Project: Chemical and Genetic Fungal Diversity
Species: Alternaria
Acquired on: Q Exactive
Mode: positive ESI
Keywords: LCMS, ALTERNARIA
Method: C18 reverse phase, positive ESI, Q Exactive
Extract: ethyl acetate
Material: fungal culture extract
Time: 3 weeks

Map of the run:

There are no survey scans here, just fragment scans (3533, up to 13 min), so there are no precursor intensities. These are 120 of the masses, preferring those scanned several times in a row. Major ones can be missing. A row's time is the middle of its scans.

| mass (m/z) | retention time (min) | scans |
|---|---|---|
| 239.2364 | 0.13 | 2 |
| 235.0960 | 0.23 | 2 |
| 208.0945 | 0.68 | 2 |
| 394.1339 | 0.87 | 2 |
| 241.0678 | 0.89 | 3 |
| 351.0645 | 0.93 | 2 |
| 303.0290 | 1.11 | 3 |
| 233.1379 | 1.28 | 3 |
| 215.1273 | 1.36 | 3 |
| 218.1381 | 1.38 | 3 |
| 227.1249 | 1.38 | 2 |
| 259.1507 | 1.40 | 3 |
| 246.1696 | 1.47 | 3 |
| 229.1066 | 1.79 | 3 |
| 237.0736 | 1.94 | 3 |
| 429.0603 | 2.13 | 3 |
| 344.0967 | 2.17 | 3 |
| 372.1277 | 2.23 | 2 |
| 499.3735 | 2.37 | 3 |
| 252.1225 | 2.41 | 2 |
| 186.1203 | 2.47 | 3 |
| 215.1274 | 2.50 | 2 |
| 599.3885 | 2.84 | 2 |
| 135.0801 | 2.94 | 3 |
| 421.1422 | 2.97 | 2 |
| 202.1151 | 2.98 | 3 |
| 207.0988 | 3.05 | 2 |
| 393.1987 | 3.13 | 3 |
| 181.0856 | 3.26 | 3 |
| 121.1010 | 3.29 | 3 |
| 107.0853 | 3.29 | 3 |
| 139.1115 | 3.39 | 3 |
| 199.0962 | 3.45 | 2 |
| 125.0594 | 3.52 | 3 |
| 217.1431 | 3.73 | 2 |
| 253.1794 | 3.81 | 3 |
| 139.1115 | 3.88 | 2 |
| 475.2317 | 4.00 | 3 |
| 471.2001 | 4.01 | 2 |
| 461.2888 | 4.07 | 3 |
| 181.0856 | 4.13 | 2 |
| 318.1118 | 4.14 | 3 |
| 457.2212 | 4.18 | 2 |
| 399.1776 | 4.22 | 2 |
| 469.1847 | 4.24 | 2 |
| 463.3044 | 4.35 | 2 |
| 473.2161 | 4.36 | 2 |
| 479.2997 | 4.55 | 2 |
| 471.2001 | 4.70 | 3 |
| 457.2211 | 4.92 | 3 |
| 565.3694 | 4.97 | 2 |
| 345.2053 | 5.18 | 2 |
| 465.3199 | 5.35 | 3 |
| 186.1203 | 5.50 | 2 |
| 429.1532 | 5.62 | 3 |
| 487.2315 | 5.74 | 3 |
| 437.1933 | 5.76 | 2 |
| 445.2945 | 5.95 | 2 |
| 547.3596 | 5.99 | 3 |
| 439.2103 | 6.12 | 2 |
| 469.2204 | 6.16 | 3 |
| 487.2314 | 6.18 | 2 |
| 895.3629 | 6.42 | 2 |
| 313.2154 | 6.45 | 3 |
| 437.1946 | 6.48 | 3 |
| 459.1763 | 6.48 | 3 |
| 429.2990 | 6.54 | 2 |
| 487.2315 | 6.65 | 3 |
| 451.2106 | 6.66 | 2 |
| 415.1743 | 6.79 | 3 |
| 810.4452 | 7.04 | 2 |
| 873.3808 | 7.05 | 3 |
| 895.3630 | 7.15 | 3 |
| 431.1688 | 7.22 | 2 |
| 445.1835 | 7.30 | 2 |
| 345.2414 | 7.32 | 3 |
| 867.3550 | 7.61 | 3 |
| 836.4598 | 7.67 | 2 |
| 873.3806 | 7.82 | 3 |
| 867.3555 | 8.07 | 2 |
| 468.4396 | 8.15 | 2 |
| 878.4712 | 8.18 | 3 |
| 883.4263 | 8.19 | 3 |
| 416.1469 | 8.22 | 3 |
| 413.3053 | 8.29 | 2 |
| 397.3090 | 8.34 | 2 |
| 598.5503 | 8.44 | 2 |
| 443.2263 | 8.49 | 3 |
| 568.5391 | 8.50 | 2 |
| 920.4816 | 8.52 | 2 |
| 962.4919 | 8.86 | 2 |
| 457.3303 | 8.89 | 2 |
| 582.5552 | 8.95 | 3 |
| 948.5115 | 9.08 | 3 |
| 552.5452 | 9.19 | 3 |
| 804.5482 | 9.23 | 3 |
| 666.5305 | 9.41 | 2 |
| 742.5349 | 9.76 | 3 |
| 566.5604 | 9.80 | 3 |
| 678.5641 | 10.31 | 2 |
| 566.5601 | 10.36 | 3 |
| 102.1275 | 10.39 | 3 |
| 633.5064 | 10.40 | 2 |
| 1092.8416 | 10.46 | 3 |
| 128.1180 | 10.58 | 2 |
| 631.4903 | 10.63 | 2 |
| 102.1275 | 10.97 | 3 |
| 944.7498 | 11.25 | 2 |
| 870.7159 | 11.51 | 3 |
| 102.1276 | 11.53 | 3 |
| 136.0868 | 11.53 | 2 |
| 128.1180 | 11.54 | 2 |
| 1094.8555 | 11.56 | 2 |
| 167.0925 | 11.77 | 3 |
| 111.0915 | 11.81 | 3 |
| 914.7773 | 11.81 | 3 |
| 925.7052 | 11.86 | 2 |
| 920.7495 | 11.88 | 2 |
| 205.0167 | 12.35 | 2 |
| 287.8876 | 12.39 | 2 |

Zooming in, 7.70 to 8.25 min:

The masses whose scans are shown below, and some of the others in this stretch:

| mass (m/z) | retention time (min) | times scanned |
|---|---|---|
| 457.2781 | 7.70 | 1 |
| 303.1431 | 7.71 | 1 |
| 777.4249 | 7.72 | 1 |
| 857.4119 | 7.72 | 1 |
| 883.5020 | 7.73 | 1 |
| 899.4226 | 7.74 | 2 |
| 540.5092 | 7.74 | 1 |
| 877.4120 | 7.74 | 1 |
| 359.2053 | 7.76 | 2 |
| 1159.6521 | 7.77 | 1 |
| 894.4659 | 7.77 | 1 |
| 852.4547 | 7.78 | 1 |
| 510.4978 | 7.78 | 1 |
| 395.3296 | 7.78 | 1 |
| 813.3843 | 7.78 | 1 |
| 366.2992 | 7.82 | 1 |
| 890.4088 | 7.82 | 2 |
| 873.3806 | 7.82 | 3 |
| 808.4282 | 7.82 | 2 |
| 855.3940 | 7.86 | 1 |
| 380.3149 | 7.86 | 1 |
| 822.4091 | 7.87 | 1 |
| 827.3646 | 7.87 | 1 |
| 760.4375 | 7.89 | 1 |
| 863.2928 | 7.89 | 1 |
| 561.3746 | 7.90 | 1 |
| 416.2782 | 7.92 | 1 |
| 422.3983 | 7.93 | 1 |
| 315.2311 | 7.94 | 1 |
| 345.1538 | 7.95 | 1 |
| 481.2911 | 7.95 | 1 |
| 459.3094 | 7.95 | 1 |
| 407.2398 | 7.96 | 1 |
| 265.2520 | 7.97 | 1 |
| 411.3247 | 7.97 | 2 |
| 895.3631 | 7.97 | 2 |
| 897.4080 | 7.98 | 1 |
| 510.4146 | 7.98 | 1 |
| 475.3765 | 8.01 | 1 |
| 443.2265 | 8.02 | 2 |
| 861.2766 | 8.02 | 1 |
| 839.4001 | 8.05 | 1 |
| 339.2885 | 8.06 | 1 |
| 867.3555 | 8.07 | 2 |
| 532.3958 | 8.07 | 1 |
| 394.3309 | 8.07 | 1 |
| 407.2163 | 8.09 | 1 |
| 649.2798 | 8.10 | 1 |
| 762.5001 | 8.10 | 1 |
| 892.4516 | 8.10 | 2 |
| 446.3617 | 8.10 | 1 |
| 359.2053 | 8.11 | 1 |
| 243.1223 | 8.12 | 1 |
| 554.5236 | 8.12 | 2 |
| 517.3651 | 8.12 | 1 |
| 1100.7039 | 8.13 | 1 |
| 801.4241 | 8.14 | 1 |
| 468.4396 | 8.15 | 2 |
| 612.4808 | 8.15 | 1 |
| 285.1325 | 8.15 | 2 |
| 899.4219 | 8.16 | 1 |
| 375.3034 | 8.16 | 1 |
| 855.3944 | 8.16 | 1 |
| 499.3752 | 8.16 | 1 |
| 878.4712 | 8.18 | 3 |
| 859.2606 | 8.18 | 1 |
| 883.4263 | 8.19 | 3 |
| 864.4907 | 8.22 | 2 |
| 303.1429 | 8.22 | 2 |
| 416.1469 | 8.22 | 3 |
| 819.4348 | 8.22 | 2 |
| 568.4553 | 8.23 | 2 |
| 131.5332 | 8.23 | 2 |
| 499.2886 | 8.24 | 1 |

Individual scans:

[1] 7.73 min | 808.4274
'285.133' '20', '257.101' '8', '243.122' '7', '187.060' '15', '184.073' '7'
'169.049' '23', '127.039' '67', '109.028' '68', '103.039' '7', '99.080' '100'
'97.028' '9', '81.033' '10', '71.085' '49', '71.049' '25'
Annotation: Ion C38H66NO17+, likely [M+NH4]+ of C38H62O17; structure open.
Fragment ions: m/z 71.049 C4H7O+; m/z 71.085 C5H11+; m/z 81.033 C5H5O+; m/z 97.028 C5H5O2+; m/z 99.080 C6H11O+; m/z 103.039 C4H7O3+; m/z 109.028 C6H5O2+; m/z 127.039 C6H7O3+; m/z 169.049 C8H9O4+; m/z 187.060 C8H11O5+; m/z 243.122 C12H19O5+; m/z 257.101 C12H17O6+; m/z 285.133 C14H21O6+

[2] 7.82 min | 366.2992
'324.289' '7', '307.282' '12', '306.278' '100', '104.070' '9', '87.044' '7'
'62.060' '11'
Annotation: Ion C22H40NO3+, likely [M+H]+ of C22H39NO3; structure open.
Fragment ions: m/z 62.060 C2H8NO+; m/z 87.044 C4H7O2+; m/z 104.070 C4H10NO2+; m/z 306.278 C20H36NO+ (loss of C2H4O2); m/z 324.289 C20H38NO2+ (loss of C2H2O)
Structure candidates for C22H39NO3 [M+H]+, most likely first: CCCCCC=CCC=CCCCCCCCC(=O)NCCOC(C)=O (in silico) (0.22); none of these (0.78)

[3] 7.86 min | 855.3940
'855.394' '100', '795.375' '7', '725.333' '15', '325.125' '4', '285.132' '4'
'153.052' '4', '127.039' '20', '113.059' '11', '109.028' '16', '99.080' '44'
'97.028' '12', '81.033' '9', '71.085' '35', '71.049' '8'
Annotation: Precursor loses C2H4O2 to 795.375. By mass alone: 127.039 C6H7O3+, 113.059 C6H9O2+, 109.028 C6H5O2+, 99.080 C6H11O+, 97.028 C5H5O2+, 81.033 C5H5O+, 71.085 C5H11+, 71.049 C4H7O+.

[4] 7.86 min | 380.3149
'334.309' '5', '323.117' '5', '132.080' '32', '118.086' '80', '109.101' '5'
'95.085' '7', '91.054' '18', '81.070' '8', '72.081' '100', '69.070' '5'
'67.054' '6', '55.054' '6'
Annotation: Ion C23H42NO3+, likely [M+H]+ of C23H41NO3; structure open.
Fragment ions: m/z 55.054 C4H7+; m/z 67.054 C5H7+; m/z 69.070 C5H9+; m/z 72.081 C4H10N+; m/z 81.070 C6H9+; m/z 91.054 C7H7+; m/z 95.085 C7H11+; m/z 109.101 C8H13+; m/z 118.086 C5H12NO2+; m/z 132.080 C9H10N+; m/z 334.309 C22H40NO+ (loss of CH2O2)

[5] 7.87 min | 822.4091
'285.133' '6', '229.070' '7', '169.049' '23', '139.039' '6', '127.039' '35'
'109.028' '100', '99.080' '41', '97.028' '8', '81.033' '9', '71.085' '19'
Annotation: Ion C38H64NO18+, likely [M+NH4]+ of C38H60O18; structure open.
Fragment ions: m/z 71.085 C5H11+; m/z 81.033 C5H5O+; m/z 97.028 C5H5O2+; m/z 99.080 C6H11O+; m/z 109.028 C6H5O2+; m/z 127.039 C6H7O3+; m/z 139.039 C7H7O3+; m/z 169.049 C8H9O4+; m/z 229.070 C10H13O6+; m/z 285.133 C14H21O6+

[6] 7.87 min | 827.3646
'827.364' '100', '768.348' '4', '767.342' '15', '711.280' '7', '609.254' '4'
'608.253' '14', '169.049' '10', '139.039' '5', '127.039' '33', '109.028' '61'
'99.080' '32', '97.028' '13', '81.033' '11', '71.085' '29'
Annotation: Comes out with scan 5, and together they fit one molecule, C38H60O18, as [M+NH4]+ there and [M+Na]+ here. So this ion is probably C38H60NaO18+.
Fragment ions: m/z 71.085 C5H11+; m/z 81.033 C5H5O+; m/z 97.028 C5H5O2+; m/z 99.080 C6H11O+; m/z 109.028 C6H5O2+; m/z 127.039 C6H7O3+; m/z 139.039 C7H7O3+; m/z 169.049 C8H9O4+; m/z 711.280 C32H48NaO16+ (loss of C6H12O2); m/z 767.342 C36H56NaO16+ (loss of C2H4O2); m/z 827.364 C38H60NaO18+ (precursor)

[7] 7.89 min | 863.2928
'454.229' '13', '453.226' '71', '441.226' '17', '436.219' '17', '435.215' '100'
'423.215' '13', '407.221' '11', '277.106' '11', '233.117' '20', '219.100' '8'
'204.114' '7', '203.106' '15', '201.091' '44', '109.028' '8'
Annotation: By mass alone: 109.028 C6H5O2+.

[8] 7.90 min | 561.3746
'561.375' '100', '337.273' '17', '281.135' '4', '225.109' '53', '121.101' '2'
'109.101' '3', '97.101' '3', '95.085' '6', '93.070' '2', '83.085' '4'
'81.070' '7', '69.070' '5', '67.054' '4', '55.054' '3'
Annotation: Best ion formula, uncertain: C31H54NaO7+.
Fragment ions: m/z 55.054 C4H7+; m/z 67.054 C5H7+; m/z 69.070 C5H9+; m/z 81.070 C6H9+; m/z 83.085 C6H11+; m/z 93.070 C7H9+; m/z 95.085 C7H11+; m/z 97.101 C7H13+; m/z 109.101 C8H13+; m/z 225.109 C10H18NaO4+; m/z 281.135 C13H22NaO5+; m/z 337.273 C21H37O3+; m/z 561.375 C31H54NaO7+ (precursor)

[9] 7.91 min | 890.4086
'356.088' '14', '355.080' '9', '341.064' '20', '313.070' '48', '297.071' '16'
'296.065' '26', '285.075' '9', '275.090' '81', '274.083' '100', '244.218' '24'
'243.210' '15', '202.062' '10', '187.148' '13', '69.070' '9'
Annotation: By mass alone: 69.070 C5H9+.

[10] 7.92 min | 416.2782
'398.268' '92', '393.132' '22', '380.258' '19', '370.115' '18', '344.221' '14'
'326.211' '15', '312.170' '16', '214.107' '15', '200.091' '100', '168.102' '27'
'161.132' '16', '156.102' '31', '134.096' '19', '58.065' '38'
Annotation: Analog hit: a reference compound | CCC(C)c1c(O)c(C(=O)C2C3C(C)CC(C)CC3C=CC2C2(C)OC2C)c(O)n1C | [M+H]+ | delta -14.0157 | -CH2. 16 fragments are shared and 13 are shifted. Likely C25H37NO4, observed as [M+H]+. The formula is firmer than the structure.
Fragment ions: m/z 156.102 C8H14NO2+; m/z 161.132 C12H17+; m/z 168.102 C9H14NO2+; m/z 200.091 C9H14NO4+; m/z 214.107 C10H16NO4+; m/z 326.211 C21H28NO2+ (loss of C4H10O2); m/z 344.221 C21H30NO3+ (loss of C4H8O); m/z 380.258 C25H34NO2+ (loss of 2 H2O); m/z 398.268 C25H36NO3+ (loss of H2O)

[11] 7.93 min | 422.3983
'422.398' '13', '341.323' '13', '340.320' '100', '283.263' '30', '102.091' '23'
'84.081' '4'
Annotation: Composition C27H52NO2+; not identified further.
Fragment ions: m/z 84.081 C5H10N+; m/z 102.091 C5H12NO+; m/z 283.263 C18H35O2+ (loss of C9H17N); m/z 340.320 C21H42NO2+ (loss of C6H10); m/z 422.398 C27H52NO2+ (precursor)

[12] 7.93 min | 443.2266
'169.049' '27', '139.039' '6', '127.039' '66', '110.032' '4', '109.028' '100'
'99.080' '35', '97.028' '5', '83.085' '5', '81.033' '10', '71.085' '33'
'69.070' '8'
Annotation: Composition C22H35O9+; not identified further.
Fragment ions: m/z 69.070 C5H9+; m/z 71.085 C5H11+; m/z 81.033 C5H5O+; m/z 83.085 C6H11+; m/z 97.028 C5H5O2+; m/z 99.080 C6H11O+; m/z 109.028 C6H5O2+; m/z 127.039 C6H7O3+; m/z 139.039 C7H7O3+; m/z 169.049 C8H9O4+

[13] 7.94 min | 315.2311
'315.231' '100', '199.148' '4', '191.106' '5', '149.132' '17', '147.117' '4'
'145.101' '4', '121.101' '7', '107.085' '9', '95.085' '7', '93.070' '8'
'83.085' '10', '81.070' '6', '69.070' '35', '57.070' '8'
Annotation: Composition C21H31O2+; not identified further.
Fragment ions: m/z 57.070 C4H9+; m/z 69.070 C5H9+; m/z 81.070 C6H9+; m/z 83.085 C6H11+; m/z 93.070 C7H9+; m/z 95.085 C7H11+; m/z 107.085 C8H11+; m/z 145.101 C11H13+ (loss of C10H18O2); m/z 147.117 C11H15+ (loss of C10H16O2); m/z 149.132 C11H17+ (loss of C10H14O2); m/z 191.106 C12H15O2+ (loss of C9H16); m/z 199.148 C15H19+ (loss of C6H12O2); m/z 315.231 C21H31O2+ (precursor)

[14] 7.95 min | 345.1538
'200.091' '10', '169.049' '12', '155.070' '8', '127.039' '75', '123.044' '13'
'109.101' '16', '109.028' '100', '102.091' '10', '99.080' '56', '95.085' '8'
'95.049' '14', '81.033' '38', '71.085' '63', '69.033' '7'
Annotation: Best ion formula, uncertain: C16H25O8+.
Fragment ions: m/z 69.033 C4H5O+; m/z 71.085 C5H11+; m/z 81.033 C5H5O+; m/z 95.049 C6H7O+; m/z 95.085 C7H11+; m/z 99.080 C6H11O+; m/z 109.028 C6H5O2+; m/z 109.101 C8H13+; m/z 123.044 C7H7O2+; m/z 127.039 C6H7O3+; m/z 155.070 C8H11O3+ (loss of C8H14O5); m/z 169.049 C8H9O4+ (loss of C8H16O4)

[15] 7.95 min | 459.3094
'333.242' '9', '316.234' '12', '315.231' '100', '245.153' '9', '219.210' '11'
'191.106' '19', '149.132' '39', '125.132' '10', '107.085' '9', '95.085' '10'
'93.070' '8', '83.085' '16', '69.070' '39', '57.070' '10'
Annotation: Composition C28H43O5+; not identified further.
Fragment ions: m/z 57.070 C4H9+; m/z 69.070 C5H9+; m/z 83.085 C6H11+; m/z 93.070 C7H9+; m/z 95.085 C7H11+; m/z 107.085 C8H11+; m/z 125.132 C9H17+; m/z 149.132 C11H17+; m/z 191.106 C12H15O2+; m/z 219.210 C16H27+; m/z 245.153 C16H21O2+; m/z 315.231 C21H31O2+ (loss of C7H12O3); m/z 333.242 C21H33O3+ (loss of C7H10O2)

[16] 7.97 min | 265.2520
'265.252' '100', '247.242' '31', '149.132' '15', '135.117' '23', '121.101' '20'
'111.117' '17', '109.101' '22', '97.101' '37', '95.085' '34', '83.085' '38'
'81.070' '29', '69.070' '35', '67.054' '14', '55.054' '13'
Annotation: Composition C18H33O+; not identified further.
Fragment ions: m/z 55.054 C4H7+; m/z 67.054 C5H7+ (loss of C13H26O); m/z 69.070 C5H9+ (loss of C13H24O); m/z 81.070 C6H9+ (loss of C12H24O); m/z 83.085 C6H11+ (loss of C12H22O); m/z 95.085 C7H11+ (loss of C11H22O); m/z 97.101 C7H13+ (loss of C11H20O); m/z 109.101 C8H13+ (loss of C10H20O); m/z 111.117 C8H15+ (loss of C10H18O); m/z 135.117 C10H15+ (loss of C8H18O); m/z 149.132 C11H17+ (loss of C7H16O); m/z 247.242 C18H31+ (loss of H2O); m/z 265.252 C18H33O+ (precursor)

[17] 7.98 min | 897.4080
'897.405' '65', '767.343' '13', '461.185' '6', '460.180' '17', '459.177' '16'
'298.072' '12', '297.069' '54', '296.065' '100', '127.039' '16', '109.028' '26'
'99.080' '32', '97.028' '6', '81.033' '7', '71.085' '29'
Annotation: By mass alone: 127.039 C6H7O3+, 109.028 C6H5O2+, 99.080 C6H11O+, 97.028 C5H5O2+, 81.033 C5H5O+, 71.085 C5H11+.

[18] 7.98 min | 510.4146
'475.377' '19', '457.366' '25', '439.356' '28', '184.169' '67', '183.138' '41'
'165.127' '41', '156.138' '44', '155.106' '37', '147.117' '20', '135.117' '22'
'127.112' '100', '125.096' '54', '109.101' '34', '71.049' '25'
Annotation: Composition C30H56NO5+; not identified further.
Fragment ions: m/z 71.049 C4H7O+; m/z 109.101 C8H13+; m/z 125.096 C8H13O+; m/z 127.112 C8H15O+; m/z 135.117 C10H15+; m/z 147.117 C11H15+; m/z 155.106 C9H15O2+; m/z 156.138 C9H18NO+; m/z 165.127 C11H17O+; m/z 183.138 C11H19O2+; m/z 184.169 C11H22NO+; m/z 439.356 C30H47O2+; m/z 457.366 C30H49O3+ (loss of 2 H2O + NH3); m/z 475.377 C30H51O4+ (loss of H2O + NH3)

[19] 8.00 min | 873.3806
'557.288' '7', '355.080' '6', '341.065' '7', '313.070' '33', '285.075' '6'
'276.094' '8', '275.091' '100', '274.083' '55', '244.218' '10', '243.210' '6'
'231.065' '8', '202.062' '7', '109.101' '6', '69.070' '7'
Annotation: By mass alone: 109.101 C8H13+, 69.070 C5H9+.

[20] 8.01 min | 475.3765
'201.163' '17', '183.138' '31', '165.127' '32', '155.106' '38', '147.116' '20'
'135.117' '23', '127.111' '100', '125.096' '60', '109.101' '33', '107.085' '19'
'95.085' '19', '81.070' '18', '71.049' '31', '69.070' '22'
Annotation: Composition C30H51O4+; not identified further.
Fragment ions: m/z 69.070 C5H9+; m/z 71.049 C4H7O+; m/z 81.070 C6H9+; m/z 95.085 C7H11+; m/z 107.085 C8H11+; m/z 109.101 C8H13+; m/z 125.096 C8H13O+; m/z 127.111 C8H15O+; m/z 135.117 C10H15+; m/z 147.116 C11H15+; m/z 155.106 C9H15O2+; m/z 165.127 C11H17O+; m/z 183.138 C11H19O2+; m/z 201.163 C15H21+

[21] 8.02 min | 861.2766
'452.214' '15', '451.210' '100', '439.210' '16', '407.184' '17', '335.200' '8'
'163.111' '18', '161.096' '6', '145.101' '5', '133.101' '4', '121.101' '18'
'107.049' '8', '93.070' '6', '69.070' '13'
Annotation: By mass alone: 163.111 C11H15O+, 107.049 C7H7O+, 93.070 C7H9+, 69.070 C5H9+.

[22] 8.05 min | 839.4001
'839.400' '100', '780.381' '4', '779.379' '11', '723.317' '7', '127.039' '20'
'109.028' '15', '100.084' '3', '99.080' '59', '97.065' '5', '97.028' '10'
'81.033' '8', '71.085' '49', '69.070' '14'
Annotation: Ion C40H64NaO17+, likely [M+Na]+ of C40H64O17; structure open. Another ion of the same compound would help confirm this.
Fragment ions: m/z 69.070 C5H9+; m/z 71.085 C5H11+; m/z 81.033 C5H5O+; m/z 97.028 C5H5O2+; m/z 97.065 C6H9O+; m/z 99.080 C6H11O+; m/z 109.028 C6H5O2+; m/z 127.039 C6H7O3+; m/z 723.317 C34H52NaO15+ (loss of C6H12O2); m/z 779.379 C38H60NaO15+ (loss of C2H4O2); m/z 839.400 C40H64NaO17+ (precursor)

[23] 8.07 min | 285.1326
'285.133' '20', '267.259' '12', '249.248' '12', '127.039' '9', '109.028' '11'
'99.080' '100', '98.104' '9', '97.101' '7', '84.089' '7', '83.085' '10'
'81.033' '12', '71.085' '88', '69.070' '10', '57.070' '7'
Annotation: Best ion formula, uncertain: C14H21O6+.
Fragment ions: m/z 57.070 C4H9+; m/z 69.070 C5H9+; m/z 71.085 C5H11+; m/z 81.033 C5H5O+; m/z 83.085 C6H11+; m/z 97.101 C7H13+ (loss of C7H8O6); m/z 99.080 C6H11O+ (loss of C8H10O5); m/z 109.028 C6H5O2+ (loss of C8H16O4); m/z 127.039 C6H7O3+ (loss of C8H14O3); m/z 285.133 C14H21O6+ (precursor)

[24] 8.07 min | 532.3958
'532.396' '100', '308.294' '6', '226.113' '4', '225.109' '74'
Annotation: Best ion formula, uncertain: C30H55NNaO5+. Another ion of the same compound would help confirm this.
Fragment ions: m/z 225.109 C10H18NaO4+; m/z 308.294 C20H38NO+; m/z 532.396 C30H55NNaO5+ (precursor)

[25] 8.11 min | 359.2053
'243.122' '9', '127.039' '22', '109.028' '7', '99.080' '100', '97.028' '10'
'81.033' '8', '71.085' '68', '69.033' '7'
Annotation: Composition C18H31O7+; not identified further. This scan alone may not settle the call.
Fragment ions: m/z 69.033 C4H5O+; m/z 71.085 C5H11+; m/z 81.033 C5H5O+; m/z 97.028 C5H5O2+; m/z 99.080 C6H11O+; m/z 109.028 C6H5O2+; m/z 127.039 C6H7O3+; m/z 243.122 C12H19O5+ (loss of C6H12O2)

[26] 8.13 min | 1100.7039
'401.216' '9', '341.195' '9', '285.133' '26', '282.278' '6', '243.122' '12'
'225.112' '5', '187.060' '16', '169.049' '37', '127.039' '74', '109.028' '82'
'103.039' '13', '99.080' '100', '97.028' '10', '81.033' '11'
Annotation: By mass alone: 169.049 C8H9O4+, 127.039 C6H7O3+, 109.028 C6H5O2+, 103.039 C4H7O3+, 99.080 C6H11O+, 97.028 C5H5O2+, 81.033 C5H5O+.

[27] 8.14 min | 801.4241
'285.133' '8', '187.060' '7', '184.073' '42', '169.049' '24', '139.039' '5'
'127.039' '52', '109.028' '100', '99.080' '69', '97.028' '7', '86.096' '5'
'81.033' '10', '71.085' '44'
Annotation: By mass alone: 169.049 C8H9O4+, 139.039 C7H7O3+, 127.039 C6H7O3+, 109.028 C6H5O2+, 99.080 C6H11O+, 97.028 C5H5O2+, 86.096 C5H12N+, 81.033 C5H5O+, 71.085 C5H11+.

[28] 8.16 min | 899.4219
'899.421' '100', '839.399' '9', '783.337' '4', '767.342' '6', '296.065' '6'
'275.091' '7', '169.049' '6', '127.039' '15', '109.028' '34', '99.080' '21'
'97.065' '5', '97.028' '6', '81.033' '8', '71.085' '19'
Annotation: Best ion formula, uncertain: C42H68NaO19+.
Fragment ions: m/z 71.085 C5H11+; m/z 81.033 C5H5O+; m/z 97.028 C5H5O2+; m/z 97.065 C6H9O+; m/z 99.080 C6H11O+; m/z 109.028 C6H5O2+; m/z 127.039 C6H7O3+; m/z 169.049 C8H9O4+; m/z 275.091 C15H15O5+; m/z 296.065 C15H13NaO5+•; m/z 767.342 C36H56NaO16+ (loss of C6H12O3); m/z 783.337 C36H56NaO17+ (loss of C6H12O2); m/z 839.399 C40H64NaO17+ (loss of C2H4O2); m/z 899.421 C42H68NaO19+ (precursor)

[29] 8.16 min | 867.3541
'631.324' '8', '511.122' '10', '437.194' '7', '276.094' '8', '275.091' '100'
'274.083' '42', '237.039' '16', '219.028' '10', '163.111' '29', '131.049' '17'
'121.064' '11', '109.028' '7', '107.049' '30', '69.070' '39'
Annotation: By mass alone: 163.111 C11H15O+, 121.064 C8H9O+, 109.028 C6H5O2+, 107.049 C7H7O+, 69.070 C5H9+.

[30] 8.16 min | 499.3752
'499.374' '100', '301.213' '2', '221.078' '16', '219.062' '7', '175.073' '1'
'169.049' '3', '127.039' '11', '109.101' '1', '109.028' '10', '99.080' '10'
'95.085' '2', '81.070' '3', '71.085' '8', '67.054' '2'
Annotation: Best ion formula, uncertain: C30H52NaO4+.
Fragment ions: m/z 67.054 C5H7+; m/z 71.085 C5H11+; m/z 81.070 C6H9+; m/z 95.085 C7H11+; m/z 99.080 C6H11O+; m/z 109.028 C6H5O2+; m/z 109.101 C8H13+; m/z 127.039 C6H7O3+; m/z 169.049 C8H9O4+; m/z 175.073 C9H12NaO2+; m/z 219.062 C10H12NaO4+; m/z 221.078 C10H14NaO4+; m/z 301.213 C18H30NaO2+ (loss of C12H22O2); m/z 499.374 C30H52NaO4+ (precursor)

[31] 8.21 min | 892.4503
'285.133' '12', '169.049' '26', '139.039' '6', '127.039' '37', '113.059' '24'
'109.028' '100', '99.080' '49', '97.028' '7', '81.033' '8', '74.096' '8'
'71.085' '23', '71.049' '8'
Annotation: Best ion formula, uncertain: C42H70NO19+.
Fragment ions: m/z 71.049 C4H7O+; m/z 71.085 C5H11+; m/z 81.033 C5H5O+; m/z 97.028 C5H5O2+; m/z 99.080 C6H11O+; m/z 109.028 C6H5O2+; m/z 113.059 C6H9O2+; m/z 127.039 C6H7O3+; m/z 139.039 C7H7O3+; m/z 169.049 C8H9O4+; m/z 285.133 C14H21O6+

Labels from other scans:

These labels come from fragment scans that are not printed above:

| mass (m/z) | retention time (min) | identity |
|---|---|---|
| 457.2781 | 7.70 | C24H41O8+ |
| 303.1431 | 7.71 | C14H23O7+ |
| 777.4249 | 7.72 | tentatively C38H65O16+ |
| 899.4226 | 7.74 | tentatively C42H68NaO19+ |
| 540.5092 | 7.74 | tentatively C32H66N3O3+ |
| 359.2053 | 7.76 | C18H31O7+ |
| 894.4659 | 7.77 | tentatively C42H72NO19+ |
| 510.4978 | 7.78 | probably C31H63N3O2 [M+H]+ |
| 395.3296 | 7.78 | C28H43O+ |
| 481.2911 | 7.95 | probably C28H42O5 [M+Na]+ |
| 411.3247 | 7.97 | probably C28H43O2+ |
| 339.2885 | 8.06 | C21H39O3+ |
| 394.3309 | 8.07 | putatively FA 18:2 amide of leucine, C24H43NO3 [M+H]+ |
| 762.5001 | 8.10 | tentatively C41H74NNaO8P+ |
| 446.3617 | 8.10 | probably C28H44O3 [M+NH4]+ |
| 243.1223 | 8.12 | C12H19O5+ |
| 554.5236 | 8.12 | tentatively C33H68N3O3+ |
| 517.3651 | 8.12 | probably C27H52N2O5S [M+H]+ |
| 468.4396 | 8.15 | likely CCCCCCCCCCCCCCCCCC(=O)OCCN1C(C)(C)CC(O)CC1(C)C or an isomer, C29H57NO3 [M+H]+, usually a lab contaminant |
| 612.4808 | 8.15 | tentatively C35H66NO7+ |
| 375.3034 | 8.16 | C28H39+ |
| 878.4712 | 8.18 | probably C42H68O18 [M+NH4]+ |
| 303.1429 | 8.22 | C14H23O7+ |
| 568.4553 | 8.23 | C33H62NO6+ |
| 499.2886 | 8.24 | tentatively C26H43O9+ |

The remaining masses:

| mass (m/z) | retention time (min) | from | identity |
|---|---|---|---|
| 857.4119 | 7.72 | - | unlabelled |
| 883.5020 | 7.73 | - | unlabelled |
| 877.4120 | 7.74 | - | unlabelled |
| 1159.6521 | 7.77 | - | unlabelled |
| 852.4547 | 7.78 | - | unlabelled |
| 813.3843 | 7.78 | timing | probably [M+Na]+ of the molecule that gives 808.4282 (C38H62O17) |
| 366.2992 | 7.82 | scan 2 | probably C22H39NO3 [M+H]+ |
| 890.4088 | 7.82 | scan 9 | unlabelled |
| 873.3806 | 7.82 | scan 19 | unlabelled |
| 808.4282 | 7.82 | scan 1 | probably C38H62O17 [M+NH4]+ |
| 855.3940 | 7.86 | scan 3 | unlabelled |
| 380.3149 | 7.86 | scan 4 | probably C23H41NO3 [M+H]+ |
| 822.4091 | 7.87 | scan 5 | probably C38H60O18 [M+NH4]+ |
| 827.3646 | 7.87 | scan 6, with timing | probably [M+Na]+ of the molecule that gives 822.4091 (C38H60O18) |
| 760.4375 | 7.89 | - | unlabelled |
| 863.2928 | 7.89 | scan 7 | unlabelled |
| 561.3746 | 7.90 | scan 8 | tentatively C31H54NaO7+ |
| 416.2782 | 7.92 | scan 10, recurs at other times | probably C25H37NO4 [M+H]+ (perhaps background, or a peak's tail) |
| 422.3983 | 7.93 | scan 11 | C27H52NO2+ |
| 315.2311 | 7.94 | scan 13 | C21H31O2+ |
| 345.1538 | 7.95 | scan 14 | tentatively C16H25O8+ |
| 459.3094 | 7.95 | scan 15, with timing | probably [M+H]+ of the molecule that gives 481.2911 (C28H42O5) |
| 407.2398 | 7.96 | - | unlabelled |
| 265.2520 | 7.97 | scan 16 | C18H33O+ |
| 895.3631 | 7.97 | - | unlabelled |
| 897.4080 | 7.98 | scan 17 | unlabelled |
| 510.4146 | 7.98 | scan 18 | C30H56NO5+ |
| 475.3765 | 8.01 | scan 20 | C30H51O4+ |
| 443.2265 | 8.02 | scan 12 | C22H35O9+ |
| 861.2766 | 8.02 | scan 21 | unlabelled |
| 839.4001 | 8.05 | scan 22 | probably C40H64O17 [M+Na]+ |
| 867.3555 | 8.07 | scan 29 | unlabelled |
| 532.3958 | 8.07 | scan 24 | tentatively C30H55NNaO5+ |
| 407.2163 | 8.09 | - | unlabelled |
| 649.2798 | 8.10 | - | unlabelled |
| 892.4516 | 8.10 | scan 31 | tentatively C42H70NO19+ |
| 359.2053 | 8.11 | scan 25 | probably C18H31O7+ |
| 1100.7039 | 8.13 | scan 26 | unlabelled |
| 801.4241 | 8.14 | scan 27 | unlabelled |
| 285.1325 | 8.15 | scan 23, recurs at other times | tentatively C14H21O6+ (perhaps background, or a peak's tail) |
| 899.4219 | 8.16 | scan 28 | tentatively C42H68NaO19+ |
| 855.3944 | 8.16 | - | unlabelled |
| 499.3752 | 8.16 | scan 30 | tentatively C30H52NaO4+ |
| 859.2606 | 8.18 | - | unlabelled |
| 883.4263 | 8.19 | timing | probably [M+Na]+ of the molecule that gives 878.4712 (C42H68O18) |
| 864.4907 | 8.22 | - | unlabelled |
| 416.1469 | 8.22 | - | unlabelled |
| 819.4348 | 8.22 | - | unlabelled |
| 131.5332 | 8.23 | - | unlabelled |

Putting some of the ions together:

- At 7.82 min, 2 masses probably come from one molecule, C38H62O17: 808.4282 [M+NH4]+ and 813.3843 [M+Na]+.
- At 7.87 min, 2 masses probably come from one molecule, C38H60O18: 822.4091 [M+NH4]+ and 827.3646 [M+Na]+.
- At 7.95 min, 2 masses probably come from one molecule, C28H42O5: 481.2911 [M+Na]+ and 459.3094 [M+H]+.
- At 8.18 min, 2 masses probably come from one molecule, C42H68O18: 878.4712 [M+NH4]+ and 883.4263 [M+Na]+.